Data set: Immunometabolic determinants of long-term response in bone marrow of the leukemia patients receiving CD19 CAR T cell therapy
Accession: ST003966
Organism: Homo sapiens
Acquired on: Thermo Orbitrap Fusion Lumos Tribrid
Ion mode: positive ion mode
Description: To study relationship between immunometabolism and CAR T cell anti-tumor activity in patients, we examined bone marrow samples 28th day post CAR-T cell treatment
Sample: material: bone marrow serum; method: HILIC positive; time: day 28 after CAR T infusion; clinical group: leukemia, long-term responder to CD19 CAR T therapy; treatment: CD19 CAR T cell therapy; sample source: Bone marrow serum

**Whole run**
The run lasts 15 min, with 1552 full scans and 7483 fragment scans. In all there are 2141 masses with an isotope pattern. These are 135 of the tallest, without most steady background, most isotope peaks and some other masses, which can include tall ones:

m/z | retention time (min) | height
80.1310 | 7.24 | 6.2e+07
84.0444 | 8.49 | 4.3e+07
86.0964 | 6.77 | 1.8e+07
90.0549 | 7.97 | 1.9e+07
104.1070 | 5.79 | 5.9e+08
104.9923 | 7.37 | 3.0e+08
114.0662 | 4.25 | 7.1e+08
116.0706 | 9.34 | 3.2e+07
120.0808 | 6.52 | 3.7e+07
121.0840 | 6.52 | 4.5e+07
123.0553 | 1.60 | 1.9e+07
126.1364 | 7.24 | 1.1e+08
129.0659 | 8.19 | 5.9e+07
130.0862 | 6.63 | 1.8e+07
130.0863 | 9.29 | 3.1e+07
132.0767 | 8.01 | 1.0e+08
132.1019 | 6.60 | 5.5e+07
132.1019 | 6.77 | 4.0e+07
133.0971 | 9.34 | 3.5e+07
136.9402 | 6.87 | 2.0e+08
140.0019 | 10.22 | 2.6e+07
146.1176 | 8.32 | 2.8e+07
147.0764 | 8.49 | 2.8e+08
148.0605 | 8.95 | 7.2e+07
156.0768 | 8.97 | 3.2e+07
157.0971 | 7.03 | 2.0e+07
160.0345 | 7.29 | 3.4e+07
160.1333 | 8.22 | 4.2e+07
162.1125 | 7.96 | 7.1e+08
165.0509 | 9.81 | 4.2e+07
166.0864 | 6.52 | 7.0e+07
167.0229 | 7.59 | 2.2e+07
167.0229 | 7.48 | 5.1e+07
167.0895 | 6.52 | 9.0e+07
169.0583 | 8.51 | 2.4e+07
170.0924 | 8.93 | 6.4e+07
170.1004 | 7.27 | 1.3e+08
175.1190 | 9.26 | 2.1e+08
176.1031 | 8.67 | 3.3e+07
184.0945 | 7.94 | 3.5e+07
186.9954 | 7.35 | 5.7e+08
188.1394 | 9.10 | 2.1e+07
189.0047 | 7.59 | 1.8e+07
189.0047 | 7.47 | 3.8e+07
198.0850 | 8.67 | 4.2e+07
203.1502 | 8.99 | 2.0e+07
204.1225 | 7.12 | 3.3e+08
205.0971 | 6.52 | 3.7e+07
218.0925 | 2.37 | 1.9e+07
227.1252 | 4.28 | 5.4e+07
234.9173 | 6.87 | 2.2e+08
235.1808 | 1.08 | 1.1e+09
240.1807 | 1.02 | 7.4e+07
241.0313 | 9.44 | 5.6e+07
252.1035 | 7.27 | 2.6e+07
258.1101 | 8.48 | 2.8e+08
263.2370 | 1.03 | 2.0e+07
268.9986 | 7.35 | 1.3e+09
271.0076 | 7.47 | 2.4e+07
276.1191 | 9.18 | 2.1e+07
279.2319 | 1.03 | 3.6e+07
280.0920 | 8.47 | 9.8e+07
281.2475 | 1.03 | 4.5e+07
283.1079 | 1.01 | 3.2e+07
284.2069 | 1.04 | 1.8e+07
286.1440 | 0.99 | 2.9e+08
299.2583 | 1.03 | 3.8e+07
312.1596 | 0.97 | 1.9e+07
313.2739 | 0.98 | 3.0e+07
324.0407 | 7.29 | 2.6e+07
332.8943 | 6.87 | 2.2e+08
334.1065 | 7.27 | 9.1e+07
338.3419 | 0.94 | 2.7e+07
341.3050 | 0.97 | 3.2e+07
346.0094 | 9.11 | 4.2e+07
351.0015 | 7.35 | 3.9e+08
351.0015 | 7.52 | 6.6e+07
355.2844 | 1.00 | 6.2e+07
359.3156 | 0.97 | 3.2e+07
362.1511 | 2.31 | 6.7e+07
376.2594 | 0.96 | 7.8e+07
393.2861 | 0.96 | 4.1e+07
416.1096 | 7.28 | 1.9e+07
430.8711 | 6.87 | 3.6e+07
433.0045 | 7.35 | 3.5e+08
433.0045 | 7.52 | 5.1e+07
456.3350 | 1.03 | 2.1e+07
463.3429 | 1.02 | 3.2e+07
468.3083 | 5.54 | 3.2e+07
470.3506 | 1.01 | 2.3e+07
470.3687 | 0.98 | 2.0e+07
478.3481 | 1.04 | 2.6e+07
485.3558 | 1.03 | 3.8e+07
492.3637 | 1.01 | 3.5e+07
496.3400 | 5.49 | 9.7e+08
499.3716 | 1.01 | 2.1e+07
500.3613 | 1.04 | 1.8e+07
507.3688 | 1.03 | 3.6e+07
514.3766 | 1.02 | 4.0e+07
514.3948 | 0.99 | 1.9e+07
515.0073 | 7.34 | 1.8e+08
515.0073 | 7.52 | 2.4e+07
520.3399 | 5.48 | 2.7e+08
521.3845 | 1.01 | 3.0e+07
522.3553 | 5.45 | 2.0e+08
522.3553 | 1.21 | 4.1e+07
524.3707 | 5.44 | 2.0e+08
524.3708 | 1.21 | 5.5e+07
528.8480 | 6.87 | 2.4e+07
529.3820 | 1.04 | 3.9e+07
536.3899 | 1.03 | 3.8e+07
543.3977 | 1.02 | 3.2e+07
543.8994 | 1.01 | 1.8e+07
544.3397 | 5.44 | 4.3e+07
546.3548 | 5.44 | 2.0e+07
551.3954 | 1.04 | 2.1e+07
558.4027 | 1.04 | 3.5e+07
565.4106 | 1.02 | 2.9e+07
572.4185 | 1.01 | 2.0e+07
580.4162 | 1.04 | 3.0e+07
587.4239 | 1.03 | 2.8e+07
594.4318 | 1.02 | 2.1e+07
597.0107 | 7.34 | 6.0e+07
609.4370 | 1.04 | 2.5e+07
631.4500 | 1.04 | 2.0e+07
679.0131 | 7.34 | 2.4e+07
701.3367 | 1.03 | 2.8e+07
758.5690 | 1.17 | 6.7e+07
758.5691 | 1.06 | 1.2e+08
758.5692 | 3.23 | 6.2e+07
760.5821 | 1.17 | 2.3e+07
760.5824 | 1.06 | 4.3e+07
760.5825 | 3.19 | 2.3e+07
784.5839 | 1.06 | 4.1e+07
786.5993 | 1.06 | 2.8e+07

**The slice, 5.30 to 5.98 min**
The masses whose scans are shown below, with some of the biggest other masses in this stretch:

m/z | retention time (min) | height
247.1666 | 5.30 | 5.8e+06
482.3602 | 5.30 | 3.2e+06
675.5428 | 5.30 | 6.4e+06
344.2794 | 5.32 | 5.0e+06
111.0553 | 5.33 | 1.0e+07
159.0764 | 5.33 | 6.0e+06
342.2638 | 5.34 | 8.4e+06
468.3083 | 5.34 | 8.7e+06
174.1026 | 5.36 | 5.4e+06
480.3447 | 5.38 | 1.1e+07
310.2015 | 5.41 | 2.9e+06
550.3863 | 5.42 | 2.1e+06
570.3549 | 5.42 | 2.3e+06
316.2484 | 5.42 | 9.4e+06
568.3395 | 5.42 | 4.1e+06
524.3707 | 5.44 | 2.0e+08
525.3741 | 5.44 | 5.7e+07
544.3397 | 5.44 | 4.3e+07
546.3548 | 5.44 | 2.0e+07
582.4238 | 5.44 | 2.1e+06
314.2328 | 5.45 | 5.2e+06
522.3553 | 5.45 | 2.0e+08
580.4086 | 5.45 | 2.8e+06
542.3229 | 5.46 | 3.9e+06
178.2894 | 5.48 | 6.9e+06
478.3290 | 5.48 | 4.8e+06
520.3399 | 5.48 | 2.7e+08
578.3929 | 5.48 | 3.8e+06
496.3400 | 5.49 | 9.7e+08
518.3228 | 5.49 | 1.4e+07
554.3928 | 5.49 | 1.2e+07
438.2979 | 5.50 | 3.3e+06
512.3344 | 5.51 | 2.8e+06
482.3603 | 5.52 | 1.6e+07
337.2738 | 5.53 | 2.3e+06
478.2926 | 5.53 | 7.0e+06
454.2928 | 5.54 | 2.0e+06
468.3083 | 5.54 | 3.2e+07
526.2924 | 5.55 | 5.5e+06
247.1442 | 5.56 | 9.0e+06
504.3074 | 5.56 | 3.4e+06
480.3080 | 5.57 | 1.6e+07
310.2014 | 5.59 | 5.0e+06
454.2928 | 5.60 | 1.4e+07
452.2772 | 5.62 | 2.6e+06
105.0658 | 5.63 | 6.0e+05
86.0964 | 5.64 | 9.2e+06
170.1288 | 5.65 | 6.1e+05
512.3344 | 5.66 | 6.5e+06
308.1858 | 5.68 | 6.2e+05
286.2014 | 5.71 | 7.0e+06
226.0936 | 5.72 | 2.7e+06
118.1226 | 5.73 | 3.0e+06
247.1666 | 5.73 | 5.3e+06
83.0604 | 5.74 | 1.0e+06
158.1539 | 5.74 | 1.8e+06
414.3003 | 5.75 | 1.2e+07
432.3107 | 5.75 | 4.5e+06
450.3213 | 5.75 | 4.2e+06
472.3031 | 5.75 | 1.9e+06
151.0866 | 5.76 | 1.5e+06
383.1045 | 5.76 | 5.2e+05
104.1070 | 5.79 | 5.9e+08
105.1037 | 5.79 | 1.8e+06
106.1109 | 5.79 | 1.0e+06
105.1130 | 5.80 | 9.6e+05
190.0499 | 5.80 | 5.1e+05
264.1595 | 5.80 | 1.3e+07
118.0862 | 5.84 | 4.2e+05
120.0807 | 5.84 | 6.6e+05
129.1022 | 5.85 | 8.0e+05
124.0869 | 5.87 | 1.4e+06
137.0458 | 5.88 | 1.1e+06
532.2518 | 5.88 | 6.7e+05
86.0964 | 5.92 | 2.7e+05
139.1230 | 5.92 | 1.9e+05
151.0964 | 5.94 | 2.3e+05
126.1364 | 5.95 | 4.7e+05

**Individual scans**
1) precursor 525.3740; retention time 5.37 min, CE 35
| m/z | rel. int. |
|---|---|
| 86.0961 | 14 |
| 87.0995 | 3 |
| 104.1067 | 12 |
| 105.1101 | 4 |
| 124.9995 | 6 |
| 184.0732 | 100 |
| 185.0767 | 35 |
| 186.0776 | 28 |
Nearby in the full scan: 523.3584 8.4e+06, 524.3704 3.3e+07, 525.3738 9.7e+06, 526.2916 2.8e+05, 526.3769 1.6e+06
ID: Composition C26H55NO7P+; not identified further. Confidence 0.98. Class: Glycerophospholipids. The selected precursor is its M+1 isotope peak.

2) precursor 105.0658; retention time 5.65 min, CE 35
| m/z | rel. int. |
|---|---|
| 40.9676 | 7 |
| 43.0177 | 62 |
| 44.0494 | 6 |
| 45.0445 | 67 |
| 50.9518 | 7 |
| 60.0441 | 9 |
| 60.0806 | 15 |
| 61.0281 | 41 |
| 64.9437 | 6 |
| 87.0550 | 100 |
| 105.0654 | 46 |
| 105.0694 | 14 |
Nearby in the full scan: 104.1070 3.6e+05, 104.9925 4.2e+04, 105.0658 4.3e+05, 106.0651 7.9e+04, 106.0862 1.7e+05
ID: Ion C3H9N2O2+, likely [M+H]+ of C3H8N2O2; structure open. Confidence 0.94.
Candidates for C3H8N2O2 [M+H]+, with the chance of each: 3-hydrazinylpropanoic acid, NNCCC(=O)O: 0.07; CN=NC(C)(O)O (in silico): 0.07; something else: 0.86
Peaks: 105.0654 C3H9N2O2+ (precursor); 87.0550 C3H7N2O+; 61.0281 C2H5O2+; 60.0441 C2H6NO+; 44.0494 C2H6N+; 43.0177 C2H3O+

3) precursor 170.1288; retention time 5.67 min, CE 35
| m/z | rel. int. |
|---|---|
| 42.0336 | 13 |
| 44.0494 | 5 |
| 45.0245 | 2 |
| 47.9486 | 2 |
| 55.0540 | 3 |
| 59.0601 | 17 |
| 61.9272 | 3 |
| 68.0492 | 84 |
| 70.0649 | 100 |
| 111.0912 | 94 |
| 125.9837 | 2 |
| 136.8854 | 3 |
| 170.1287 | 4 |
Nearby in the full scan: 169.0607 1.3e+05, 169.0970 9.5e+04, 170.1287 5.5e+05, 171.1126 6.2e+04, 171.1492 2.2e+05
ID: Ion C8H16N3O+, likely [M+H]+ of C8H15N3O; structure open. Confidence 0.84.
Peaks: 170.1287 C8H16N3O+ (precursor); 111.0912 C6H11N2+; 70.0649 C4H8N+; 68.0492 C4H6N+; 59.0601 C2H7N2+; 44.0494 C2H6N+; 42.0336 C2H4N+

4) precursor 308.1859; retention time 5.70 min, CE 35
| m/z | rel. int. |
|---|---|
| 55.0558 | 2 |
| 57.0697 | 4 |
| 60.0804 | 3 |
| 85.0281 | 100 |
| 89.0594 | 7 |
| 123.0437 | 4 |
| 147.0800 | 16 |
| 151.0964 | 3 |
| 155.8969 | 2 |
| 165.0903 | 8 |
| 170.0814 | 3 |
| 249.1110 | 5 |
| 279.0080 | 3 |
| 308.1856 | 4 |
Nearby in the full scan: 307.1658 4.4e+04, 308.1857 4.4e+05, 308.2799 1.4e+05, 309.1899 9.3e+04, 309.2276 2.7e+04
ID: Composition C17H26NO4+; not identified further. Confidence 1.00.
Peaks: 308.1856 C17H26NO4+ (precursor); 249.1110 C14H17O4+; 165.0903 C10H13O2+; 147.0800 C10H11O+; 85.0281 C4H5O2+; 57.0697 C4H9+

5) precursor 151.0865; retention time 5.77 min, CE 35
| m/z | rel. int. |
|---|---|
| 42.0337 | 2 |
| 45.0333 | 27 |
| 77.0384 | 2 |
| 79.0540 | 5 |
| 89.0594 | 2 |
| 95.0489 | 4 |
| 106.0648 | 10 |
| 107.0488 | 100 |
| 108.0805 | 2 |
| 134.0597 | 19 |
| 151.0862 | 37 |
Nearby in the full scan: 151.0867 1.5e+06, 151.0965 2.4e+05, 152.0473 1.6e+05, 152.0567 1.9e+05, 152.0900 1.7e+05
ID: Ion C8H11N2O+, likely [M+H]+ of C8H10N2O; structure open. Confidence 0.99.
Candidates for C8H10N2O [M+H]+, with the chance of each: 2-(2-hydroxyphenyl)ethanimidamide, N=C(N)Cc1ccccc1O: 0.08; 2-(4-hydroxyphenyl)ethanimidamide, N=C(N)Cc1ccc(O)cc1: 0.07; something else: 0.85
Peaks: 151.0862 C8H11N2O+ (precursor); 134.0597 C8H8NO+; 107.0488 C7H7O+; 106.0648 C7H8N+; 79.0540 C6H7+; 45.0333 C2H5O+

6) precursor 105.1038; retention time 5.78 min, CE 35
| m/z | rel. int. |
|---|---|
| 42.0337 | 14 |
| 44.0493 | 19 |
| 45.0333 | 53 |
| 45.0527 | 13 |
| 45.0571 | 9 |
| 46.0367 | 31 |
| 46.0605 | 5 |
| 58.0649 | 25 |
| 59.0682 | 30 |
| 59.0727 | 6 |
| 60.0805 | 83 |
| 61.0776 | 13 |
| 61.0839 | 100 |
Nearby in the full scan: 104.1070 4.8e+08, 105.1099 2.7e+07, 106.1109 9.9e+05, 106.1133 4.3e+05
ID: By mass alone: 60.0805 C3H10N+, 58.0649 C3H8N+, 45.0333 C2H5O+, 44.0493 C2H6N+. The spectrum may be mixed.

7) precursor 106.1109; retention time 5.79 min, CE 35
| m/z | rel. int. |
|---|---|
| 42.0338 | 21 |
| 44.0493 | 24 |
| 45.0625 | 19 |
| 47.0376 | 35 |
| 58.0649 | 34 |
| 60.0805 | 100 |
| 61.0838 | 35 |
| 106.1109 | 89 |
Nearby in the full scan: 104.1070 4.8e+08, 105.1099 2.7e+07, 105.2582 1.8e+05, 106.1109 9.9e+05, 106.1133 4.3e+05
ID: Losses from the precursor: C3H9N to 47.0376. By mass alone: 60.0805 C3H10N+.

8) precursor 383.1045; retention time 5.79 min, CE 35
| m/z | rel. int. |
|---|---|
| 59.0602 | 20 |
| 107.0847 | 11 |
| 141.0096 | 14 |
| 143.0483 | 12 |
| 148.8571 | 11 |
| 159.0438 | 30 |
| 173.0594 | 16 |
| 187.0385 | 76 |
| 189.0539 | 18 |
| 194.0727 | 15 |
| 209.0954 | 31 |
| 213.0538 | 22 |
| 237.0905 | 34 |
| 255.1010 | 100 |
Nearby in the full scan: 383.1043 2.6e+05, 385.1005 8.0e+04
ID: Ion C22H20ClO4+, likely [M+H]+ of C22H19ClO4; structure open. Confidence 0.87.
Candidates for C22H19ClO4 [M+H]+, with the chance of each: O=C1C(=O)c2ccccc2C(O)=C1C1CCC(Oc2ccc(Cl)cc2)CC1 (in silico): 0.13; something else: 0.87
Peaks: 255.1010 C16H15O3+; 237.0905 C16H13O2+; 213.0538 C13H9O3+; 209.0954 C15H13O+; 194.0727 C14H10O+•; 189.0539 C11H9O3+; 187.0385 C11H7O3+; 173.0594 C11H9O2+; 159.0438 C10H7O2+; 143.0483 C10H7O+; 141.0096 C7H6ClO+; 107.0847 C8H11+

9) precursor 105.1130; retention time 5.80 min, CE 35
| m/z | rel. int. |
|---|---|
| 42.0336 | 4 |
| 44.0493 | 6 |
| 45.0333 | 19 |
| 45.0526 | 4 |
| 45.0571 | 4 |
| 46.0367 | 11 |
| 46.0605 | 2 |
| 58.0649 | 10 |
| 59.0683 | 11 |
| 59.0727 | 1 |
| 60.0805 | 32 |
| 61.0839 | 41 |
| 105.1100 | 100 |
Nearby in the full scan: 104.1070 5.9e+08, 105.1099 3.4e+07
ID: By mass alone: 60.0805 C3H10N+, 58.0649 C3H8N+, 44.0493 C2H6N+. The spectrum may be mixed.

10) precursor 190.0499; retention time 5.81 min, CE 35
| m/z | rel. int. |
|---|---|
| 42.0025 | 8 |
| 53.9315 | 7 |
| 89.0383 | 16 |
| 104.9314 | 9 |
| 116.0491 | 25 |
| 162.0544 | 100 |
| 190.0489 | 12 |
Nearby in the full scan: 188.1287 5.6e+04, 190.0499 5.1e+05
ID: Likely Kynurenic acid, O=C(O)c1cc(=O)c2ccccc2[nH]1 (C10H7NO3, [M+H]+). Confidence 0.80.
Candidates for C10H7NO3 [M+H]+, with the chance of each: Kynurenic acid, O=C(O)c1cc(=O)c2ccccc2[nH]1: 0.80; 8-hydroxy-2-quinolinecarboxylic acid, O=C(O)c1ccc2cccc(O)c2n1: 0.03; something else: 0.17
Peaks: 190.0489 C10H8NO3+ (precursor); 162.0544 C9H8NO2+; 116.0491 C8H6N+; 89.0383 C7H5+

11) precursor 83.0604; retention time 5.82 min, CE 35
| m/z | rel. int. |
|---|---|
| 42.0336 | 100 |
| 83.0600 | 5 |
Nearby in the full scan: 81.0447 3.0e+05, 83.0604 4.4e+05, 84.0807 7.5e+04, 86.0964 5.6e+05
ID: Composition C4H7N2+; not identified further. Confidence 0.99.
Peaks: 83.0600 C4H7N2+ (precursor); 42.0336 C2H4N+

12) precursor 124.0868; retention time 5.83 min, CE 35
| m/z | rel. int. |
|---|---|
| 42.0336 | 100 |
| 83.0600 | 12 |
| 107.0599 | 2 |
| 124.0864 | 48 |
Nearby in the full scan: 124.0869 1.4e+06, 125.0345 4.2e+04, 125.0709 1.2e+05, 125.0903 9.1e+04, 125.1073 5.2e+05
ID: Ion C6H10N3+, likely [M+H]+ of C6H9N3; structure open. Confidence 0.86.
Candidates for C6H9N3 [M+H]+, with the chance of each: 2,4,6-trimethyl-1,3,5-triazine, Cc1nc(C)nc(C)n1: 0.16; something else: 0.84
Peaks: 124.0864 C6H10N3+ (precursor); 83.0600 C4H7N2+; 42.0336 C2H4N+

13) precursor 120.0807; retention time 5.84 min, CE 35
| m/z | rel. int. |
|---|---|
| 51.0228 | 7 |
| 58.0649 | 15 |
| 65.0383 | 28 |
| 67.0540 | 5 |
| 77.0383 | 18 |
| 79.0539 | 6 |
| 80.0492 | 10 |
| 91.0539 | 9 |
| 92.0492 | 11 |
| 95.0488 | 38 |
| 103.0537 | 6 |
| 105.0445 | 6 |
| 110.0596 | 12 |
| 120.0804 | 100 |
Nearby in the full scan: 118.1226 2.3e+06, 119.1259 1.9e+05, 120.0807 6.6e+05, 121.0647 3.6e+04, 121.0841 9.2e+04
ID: Composition C8H10N+; not identified further. Confidence 1.00. Class: Pyridines and derivatives.
Peaks: 120.0804 C8H10N+ (precursor); 103.0537 C8H7+; 92.0492 C6H6N+; 91.0539 C7H7+; 80.0492 C5H6N+; 79.0539 C6H7+; 77.0383 C6H5+; 67.0540 C5H7+; 65.0383 C5H5+; 51.0228 C4H3+

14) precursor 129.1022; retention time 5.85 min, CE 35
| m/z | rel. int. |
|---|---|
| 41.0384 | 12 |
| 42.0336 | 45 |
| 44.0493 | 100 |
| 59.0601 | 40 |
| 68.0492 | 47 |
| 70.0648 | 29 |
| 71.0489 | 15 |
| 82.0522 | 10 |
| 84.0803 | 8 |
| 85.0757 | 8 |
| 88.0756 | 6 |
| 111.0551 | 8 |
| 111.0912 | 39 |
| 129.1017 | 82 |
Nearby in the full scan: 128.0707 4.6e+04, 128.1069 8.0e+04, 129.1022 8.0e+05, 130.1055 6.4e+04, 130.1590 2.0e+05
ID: Ion C6H13N2O+, likely [M+H]+ of C6H12N2O; structure open. Confidence 0.83.
Candidates for C6H12N2O [M+H]+, with the chance of each: CC1=NC(C)CC(O)N1 (in silico): 0.10; N-ethenyl-2-hydroxy-N'-methylpropanimidamide, C=CNC(=NC)C(C)O: 0.04; something else: 0.86
Peaks: 129.1017 C6H13N2O+ (precursor); 111.0912 C6H11N2+; 88.0756 C4H10NO+; 85.0757 C4H9N2+; 84.0803 C5H10N+; 71.0489 C4H7O+; 70.0648 C4H8N+; 68.0492 C4H6N+; 59.0601 C2H7N2+; 44.0493 C2H6N+; 42.0336 C2H4N+; 41.0384 C3H5+

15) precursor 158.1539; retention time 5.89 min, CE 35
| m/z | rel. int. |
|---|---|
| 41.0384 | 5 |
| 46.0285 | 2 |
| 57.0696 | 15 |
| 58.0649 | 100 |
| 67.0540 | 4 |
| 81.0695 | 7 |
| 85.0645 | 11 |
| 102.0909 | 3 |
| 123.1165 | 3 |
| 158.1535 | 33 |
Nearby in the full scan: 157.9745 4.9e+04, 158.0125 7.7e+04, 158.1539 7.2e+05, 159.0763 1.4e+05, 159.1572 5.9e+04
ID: Likely 2,2,6,6-Tetramethyl-4-piperidinol, CC1(C)CC(O)CC(C)(C)N1 (C9H19NO, [M+H]+). Confidence 0.75.
Candidates for C9H19NO [M+H]+, with the chance of each: 2,2,6,6-Tetramethyl-4-piperidinol, CC1(C)CC(O)CC(C)(C)N1: 0.75; something else: 0.25
Peaks: 158.1535 C9H20NO+ (precursor); 85.0645 C5H9O+; 81.0695 C6H9+; 58.0649 C3H8N+; 57.0696 C4H9+; 41.0384 C3H5+

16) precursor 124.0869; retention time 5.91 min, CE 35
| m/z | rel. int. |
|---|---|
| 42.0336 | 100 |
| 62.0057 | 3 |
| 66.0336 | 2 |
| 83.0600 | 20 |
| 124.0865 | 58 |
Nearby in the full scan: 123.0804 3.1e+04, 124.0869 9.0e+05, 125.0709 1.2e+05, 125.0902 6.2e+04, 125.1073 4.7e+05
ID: Ion C6H10N3+, likely [M+H]+ of C6H9N3; structure open. Confidence 0.86.
Candidates for C6H9N3 [M+H]+, with the chance of each: 2,4,6-trimethyl-1,3,5-triazine, Cc1nc(C)nc(C)n1: 0.16; something else: 0.84
Peaks: 124.0865 C6H10N3+ (precursor); 83.0600 C4H7N2+; 42.0336 C2H4N+

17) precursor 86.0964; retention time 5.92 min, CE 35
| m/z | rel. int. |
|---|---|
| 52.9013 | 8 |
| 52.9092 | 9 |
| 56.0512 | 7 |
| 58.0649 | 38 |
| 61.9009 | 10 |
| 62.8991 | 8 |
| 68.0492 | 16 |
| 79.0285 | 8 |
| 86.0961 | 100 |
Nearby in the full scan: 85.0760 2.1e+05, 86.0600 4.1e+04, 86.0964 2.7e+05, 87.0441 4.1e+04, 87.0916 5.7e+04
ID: Composition C5H12N+; not identified further. Possibly formed in the source.

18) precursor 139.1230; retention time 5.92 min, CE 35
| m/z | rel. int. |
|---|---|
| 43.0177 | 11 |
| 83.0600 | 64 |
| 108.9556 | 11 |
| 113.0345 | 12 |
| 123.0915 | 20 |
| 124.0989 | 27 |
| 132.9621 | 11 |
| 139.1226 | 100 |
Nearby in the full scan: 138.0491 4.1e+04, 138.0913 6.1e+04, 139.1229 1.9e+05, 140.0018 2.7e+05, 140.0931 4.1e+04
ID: Ion C8H15N2+, likely [M+H]+ of C8H14N2; structure open. Confidence 0.89.
Peaks: 139.1226 C8H15N2+ (precursor); 123.0915 C7H11N2+; 83.0600 C4H7N2+

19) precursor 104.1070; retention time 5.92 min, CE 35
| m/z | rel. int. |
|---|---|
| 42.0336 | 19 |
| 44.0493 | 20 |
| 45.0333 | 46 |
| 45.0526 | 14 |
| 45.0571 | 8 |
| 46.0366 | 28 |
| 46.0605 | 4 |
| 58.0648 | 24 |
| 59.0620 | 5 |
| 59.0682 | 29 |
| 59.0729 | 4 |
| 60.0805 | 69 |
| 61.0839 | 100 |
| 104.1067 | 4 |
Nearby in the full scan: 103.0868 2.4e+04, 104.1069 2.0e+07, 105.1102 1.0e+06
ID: Composition C5H14NO+; not identified further. Confidence 1.00. Class: Organonitrogen compounds. Possibly formed in the source.
Peaks: 104.1067 C5H14NO+ (precursor); 60.0805 C3H10N+; 58.0648 C3H8N+; 45.0333 C2H5O+; 44.0493 C2H6N+; 42.0336 C2H4N+

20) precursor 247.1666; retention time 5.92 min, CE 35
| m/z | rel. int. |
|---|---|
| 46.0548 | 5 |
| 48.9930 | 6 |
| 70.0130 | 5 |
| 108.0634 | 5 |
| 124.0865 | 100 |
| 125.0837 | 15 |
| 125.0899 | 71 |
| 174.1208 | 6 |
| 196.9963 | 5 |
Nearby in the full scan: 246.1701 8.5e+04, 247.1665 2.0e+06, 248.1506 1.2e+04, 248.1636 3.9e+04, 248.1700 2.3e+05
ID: Composition C12H19N6+; not identified further. A better scan would help confirm this. Confidence 0.97.
Peaks: 124.0865 C6H10N3+

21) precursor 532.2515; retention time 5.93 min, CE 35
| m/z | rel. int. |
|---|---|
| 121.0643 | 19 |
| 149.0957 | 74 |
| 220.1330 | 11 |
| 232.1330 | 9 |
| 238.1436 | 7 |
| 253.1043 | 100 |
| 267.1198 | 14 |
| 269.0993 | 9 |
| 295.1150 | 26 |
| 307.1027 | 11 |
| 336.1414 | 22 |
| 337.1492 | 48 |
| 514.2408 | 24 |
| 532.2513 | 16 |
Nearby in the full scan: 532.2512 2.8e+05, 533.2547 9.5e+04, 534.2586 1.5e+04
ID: Tentative formulas, best first: C26H39NNaO9+, score 0.71. The first would be C26H39NO9 as [M+Na]+. Assuming C26H39NNaO9+: assigned ions: 514.2408 C26H37NNaO8+, 336.1414 C15H23NNaO6+, 295.1150 C13H20NaO6+, 269.0993 C11H18NaO6+, 267.1198 C12H20NaO5+, 253.1043 C11H18NaO5+, 238.1436 C13H20NO3+, 232.1330 C14H18NO2+, 220.1330 C13H18NO2+, 149.0957 C10H13O+, 121.0643 C8H9O+.

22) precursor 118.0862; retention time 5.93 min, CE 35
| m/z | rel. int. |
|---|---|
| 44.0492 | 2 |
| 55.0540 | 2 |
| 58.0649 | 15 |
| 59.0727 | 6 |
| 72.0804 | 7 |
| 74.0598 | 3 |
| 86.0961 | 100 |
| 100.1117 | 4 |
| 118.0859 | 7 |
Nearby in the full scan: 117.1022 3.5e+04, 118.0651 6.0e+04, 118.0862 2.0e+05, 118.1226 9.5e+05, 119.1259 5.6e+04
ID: Composition C5H12NO2+; not identified further. The spectrum may be mixed.

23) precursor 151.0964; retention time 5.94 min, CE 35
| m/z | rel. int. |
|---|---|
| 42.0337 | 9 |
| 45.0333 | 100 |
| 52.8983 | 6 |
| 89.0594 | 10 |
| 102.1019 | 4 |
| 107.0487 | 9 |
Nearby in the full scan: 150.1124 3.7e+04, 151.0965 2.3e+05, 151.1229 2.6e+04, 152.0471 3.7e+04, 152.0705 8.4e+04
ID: Likely Triethylene glycol, OCCOCCOCCO (C6H14O4, [M+H]+). Confidence 0.77. Class: Organooxygen compounds.
Candidates for C6H14O4 [M+H]+, with the chance of each: Triethylene glycol, OCCOCCOCCO: 0.77; something else: 0.23
Peaks: 89.0594 C4H9O2+ (piece *CCOCCO); 45.0333 C2H5O+

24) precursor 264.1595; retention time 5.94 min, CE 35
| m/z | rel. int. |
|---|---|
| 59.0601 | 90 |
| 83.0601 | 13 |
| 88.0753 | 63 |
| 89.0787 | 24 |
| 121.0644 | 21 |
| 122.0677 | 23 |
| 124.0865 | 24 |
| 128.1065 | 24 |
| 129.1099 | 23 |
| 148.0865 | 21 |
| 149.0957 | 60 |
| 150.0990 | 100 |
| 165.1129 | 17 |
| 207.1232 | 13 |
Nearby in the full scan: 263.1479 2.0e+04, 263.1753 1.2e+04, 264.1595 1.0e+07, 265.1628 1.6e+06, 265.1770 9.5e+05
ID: Best ion formula, uncertain: C15H22NO3+. Some main peaks are unassigned, so the spectrum may be mixed.

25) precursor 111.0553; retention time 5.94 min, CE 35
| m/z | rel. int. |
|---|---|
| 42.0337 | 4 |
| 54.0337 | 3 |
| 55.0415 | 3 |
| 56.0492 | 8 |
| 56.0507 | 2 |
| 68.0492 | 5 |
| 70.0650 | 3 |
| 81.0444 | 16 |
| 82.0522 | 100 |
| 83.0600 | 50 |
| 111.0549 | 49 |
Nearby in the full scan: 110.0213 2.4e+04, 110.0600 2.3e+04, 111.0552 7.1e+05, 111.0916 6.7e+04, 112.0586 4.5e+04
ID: Tentatively Imidazole-4-acetaldehyde, O=CCc1c[nH]cn1 (C5H6N2O, [M+H]+). Confidence 0.61. Class: Azoles.
Candidates for C5H6N2O [M+H]+, with the chance of each: Imidazole-4-acetaldehyde, O=CCc1c[nH]cn1: 0.61; something else: 0.39
Peaks: 111.0549 C5H7N2O+ (precursor); 83.0600 C4H7N2+; 81.0444 C4H5N2+; 68.0492 C4H6N+; 56.0492 C3H6N+; 42.0337 C2H4N+

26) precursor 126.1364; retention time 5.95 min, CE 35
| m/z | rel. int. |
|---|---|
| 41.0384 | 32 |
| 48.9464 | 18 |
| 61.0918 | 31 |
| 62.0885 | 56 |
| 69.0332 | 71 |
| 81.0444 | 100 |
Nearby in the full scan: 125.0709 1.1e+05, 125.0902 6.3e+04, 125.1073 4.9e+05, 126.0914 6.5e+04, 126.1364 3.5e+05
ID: Not annotated.

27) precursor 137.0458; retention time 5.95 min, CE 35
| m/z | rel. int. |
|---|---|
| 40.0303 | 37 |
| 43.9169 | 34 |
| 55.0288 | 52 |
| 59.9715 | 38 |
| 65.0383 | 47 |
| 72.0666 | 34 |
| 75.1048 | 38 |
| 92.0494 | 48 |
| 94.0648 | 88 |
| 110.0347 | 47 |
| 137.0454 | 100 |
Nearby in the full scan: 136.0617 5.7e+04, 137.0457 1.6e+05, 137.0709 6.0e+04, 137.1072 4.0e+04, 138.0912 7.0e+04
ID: Best ion formula, uncertain: C5H5N4O+.

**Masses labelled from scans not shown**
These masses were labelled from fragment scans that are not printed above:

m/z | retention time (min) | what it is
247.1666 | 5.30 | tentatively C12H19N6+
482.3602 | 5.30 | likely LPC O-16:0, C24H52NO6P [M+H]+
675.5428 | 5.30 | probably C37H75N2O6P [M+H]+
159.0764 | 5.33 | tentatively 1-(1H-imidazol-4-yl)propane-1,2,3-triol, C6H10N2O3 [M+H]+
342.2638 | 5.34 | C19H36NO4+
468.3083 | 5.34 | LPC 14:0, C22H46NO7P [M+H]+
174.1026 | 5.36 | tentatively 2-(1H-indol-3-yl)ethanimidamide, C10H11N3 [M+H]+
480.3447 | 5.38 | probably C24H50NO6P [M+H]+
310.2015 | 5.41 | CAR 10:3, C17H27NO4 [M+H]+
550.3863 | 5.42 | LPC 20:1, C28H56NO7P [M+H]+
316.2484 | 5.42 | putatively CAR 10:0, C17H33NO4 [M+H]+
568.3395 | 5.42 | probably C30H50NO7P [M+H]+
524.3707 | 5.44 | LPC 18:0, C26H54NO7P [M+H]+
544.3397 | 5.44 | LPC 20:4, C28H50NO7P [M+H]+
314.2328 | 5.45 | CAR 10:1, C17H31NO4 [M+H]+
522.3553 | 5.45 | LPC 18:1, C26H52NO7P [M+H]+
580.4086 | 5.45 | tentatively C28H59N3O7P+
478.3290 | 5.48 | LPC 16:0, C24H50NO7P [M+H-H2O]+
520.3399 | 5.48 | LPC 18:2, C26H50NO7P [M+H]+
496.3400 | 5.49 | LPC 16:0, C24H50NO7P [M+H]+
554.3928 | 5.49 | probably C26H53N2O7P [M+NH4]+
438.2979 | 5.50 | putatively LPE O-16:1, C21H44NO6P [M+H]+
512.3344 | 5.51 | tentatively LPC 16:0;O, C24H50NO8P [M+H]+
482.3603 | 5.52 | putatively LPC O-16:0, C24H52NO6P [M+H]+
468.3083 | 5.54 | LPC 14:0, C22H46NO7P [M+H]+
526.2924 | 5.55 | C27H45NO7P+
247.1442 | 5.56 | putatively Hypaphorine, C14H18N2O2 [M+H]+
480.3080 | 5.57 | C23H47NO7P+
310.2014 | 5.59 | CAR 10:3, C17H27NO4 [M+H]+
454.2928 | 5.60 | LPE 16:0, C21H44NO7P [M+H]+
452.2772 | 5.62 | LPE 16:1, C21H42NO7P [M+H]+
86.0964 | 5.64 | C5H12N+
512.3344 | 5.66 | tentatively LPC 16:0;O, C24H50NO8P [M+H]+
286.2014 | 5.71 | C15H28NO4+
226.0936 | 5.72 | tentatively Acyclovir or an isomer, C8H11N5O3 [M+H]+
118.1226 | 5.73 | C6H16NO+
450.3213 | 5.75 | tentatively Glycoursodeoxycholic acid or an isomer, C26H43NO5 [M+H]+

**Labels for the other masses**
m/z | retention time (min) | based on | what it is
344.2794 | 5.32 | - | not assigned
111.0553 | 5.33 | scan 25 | tentatively Imidazole-4-acetaldehyde, C5H6N2O [M+H]+
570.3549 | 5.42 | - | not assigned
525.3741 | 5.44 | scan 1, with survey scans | probably an isotope peak of 524.3707
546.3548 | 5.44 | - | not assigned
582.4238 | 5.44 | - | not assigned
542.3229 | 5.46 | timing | probably [M+Na]+ of the molecule that gives 520.3399 (LPC 18:2)
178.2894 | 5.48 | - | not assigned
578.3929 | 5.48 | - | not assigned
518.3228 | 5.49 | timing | probably [M+Na]+ of the molecule that gives 496.3400 (LPC 16:0)
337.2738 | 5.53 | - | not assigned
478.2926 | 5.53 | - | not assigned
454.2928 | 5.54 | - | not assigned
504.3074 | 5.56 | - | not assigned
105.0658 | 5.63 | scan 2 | probably C3H8N2O2 [M+H]+
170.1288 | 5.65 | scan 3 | probably C8H15N3O [M+H]+
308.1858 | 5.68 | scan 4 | C17H26NO4+
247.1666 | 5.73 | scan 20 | probably C12H19N6+
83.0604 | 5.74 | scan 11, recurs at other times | C4H7N2+ (perhaps background, or a peak's tail)
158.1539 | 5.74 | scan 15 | likely 2,2,6,6-Tetramethyl-4-piperidinol, C9H19NO [M+H]+, usually a lab contaminant
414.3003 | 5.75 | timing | probably [M+H-2H2O]+ of the molecule that gives 450.3213 (tentatively Glycoursodeoxycholic acid or an isomer)
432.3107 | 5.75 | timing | probably [M+H-H2O]+ of the molecule that gives 450.3213 (tentatively Glycoursodeoxycholic acid or an isomer)
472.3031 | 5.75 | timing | probably [M+Na]+ of the molecule that gives 450.3213 (tentatively Glycoursodeoxycholic acid or an isomer)
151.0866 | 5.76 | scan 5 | probably C8H10N2O [M+H]+
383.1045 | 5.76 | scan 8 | probably C22H19ClO4 [M+H]+
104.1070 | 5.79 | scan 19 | C5H14NO+
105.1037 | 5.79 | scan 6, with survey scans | probably an isotope peak of 104.1070
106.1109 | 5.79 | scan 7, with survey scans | probably an isotope peak of 104.1070
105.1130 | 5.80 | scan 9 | not assigned
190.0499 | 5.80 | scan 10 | likely Kynurenic acid, C10H7NO3 [M+H]+
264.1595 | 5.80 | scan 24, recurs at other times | tentatively C15H22NO3+ (the spectrum may be mixed) (perhaps background, or a peak's tail)
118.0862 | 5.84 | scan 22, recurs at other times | probably C5H12NO2+ (the spectrum may be mixed) (perhaps background, or a peak's tail)
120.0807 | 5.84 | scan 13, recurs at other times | C8H10N+ (perhaps background, or a peak's tail)
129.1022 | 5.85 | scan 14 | probably C6H12N2O [M+H]+
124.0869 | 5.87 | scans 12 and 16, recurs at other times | probably C6H9N3 [M+H]+ (perhaps background, or a peak's tail)
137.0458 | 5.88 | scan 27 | tentatively C5H5N4O+
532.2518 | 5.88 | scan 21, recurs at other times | not assigned (perhaps background, or a peak's tail)
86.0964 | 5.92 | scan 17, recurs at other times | probably C5H12N+ (perhaps background, or a peak's tail)
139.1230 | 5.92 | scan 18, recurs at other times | probably C8H14N2 [M+H]+ (perhaps background, or a peak's tail)
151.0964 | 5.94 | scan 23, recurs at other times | likely Triethylene glycol, C6H14O4 [M+H]+, usually a lab contaminant (perhaps background, or a peak's tail)
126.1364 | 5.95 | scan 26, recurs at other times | not assigned (perhaps background, or a peak's tail)

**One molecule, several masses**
- At 5.48 min, 2 masses probably come from one molecule, LPC 18:2 (C26H50NO7P): 520.3399 [M+H]+ and 542.3229 [M+Na]+.
- At 5.49 min, 2 masses probably come from one molecule, LPC 16:0 (C24H50NO7P): 496.3400 [M+H]+ and 518.3228 [M+Na]+.
- At 5.75 min, 4 masses probably come from one molecule, tentatively Glycoursodeoxycholic acid or an isomer (C26H43NO5): 450.3213 [M+H]+, 472.3031 [M+Na]+, 432.3107 [M+H-H2O]+ and 414.3003 [M+H-2H2O]+.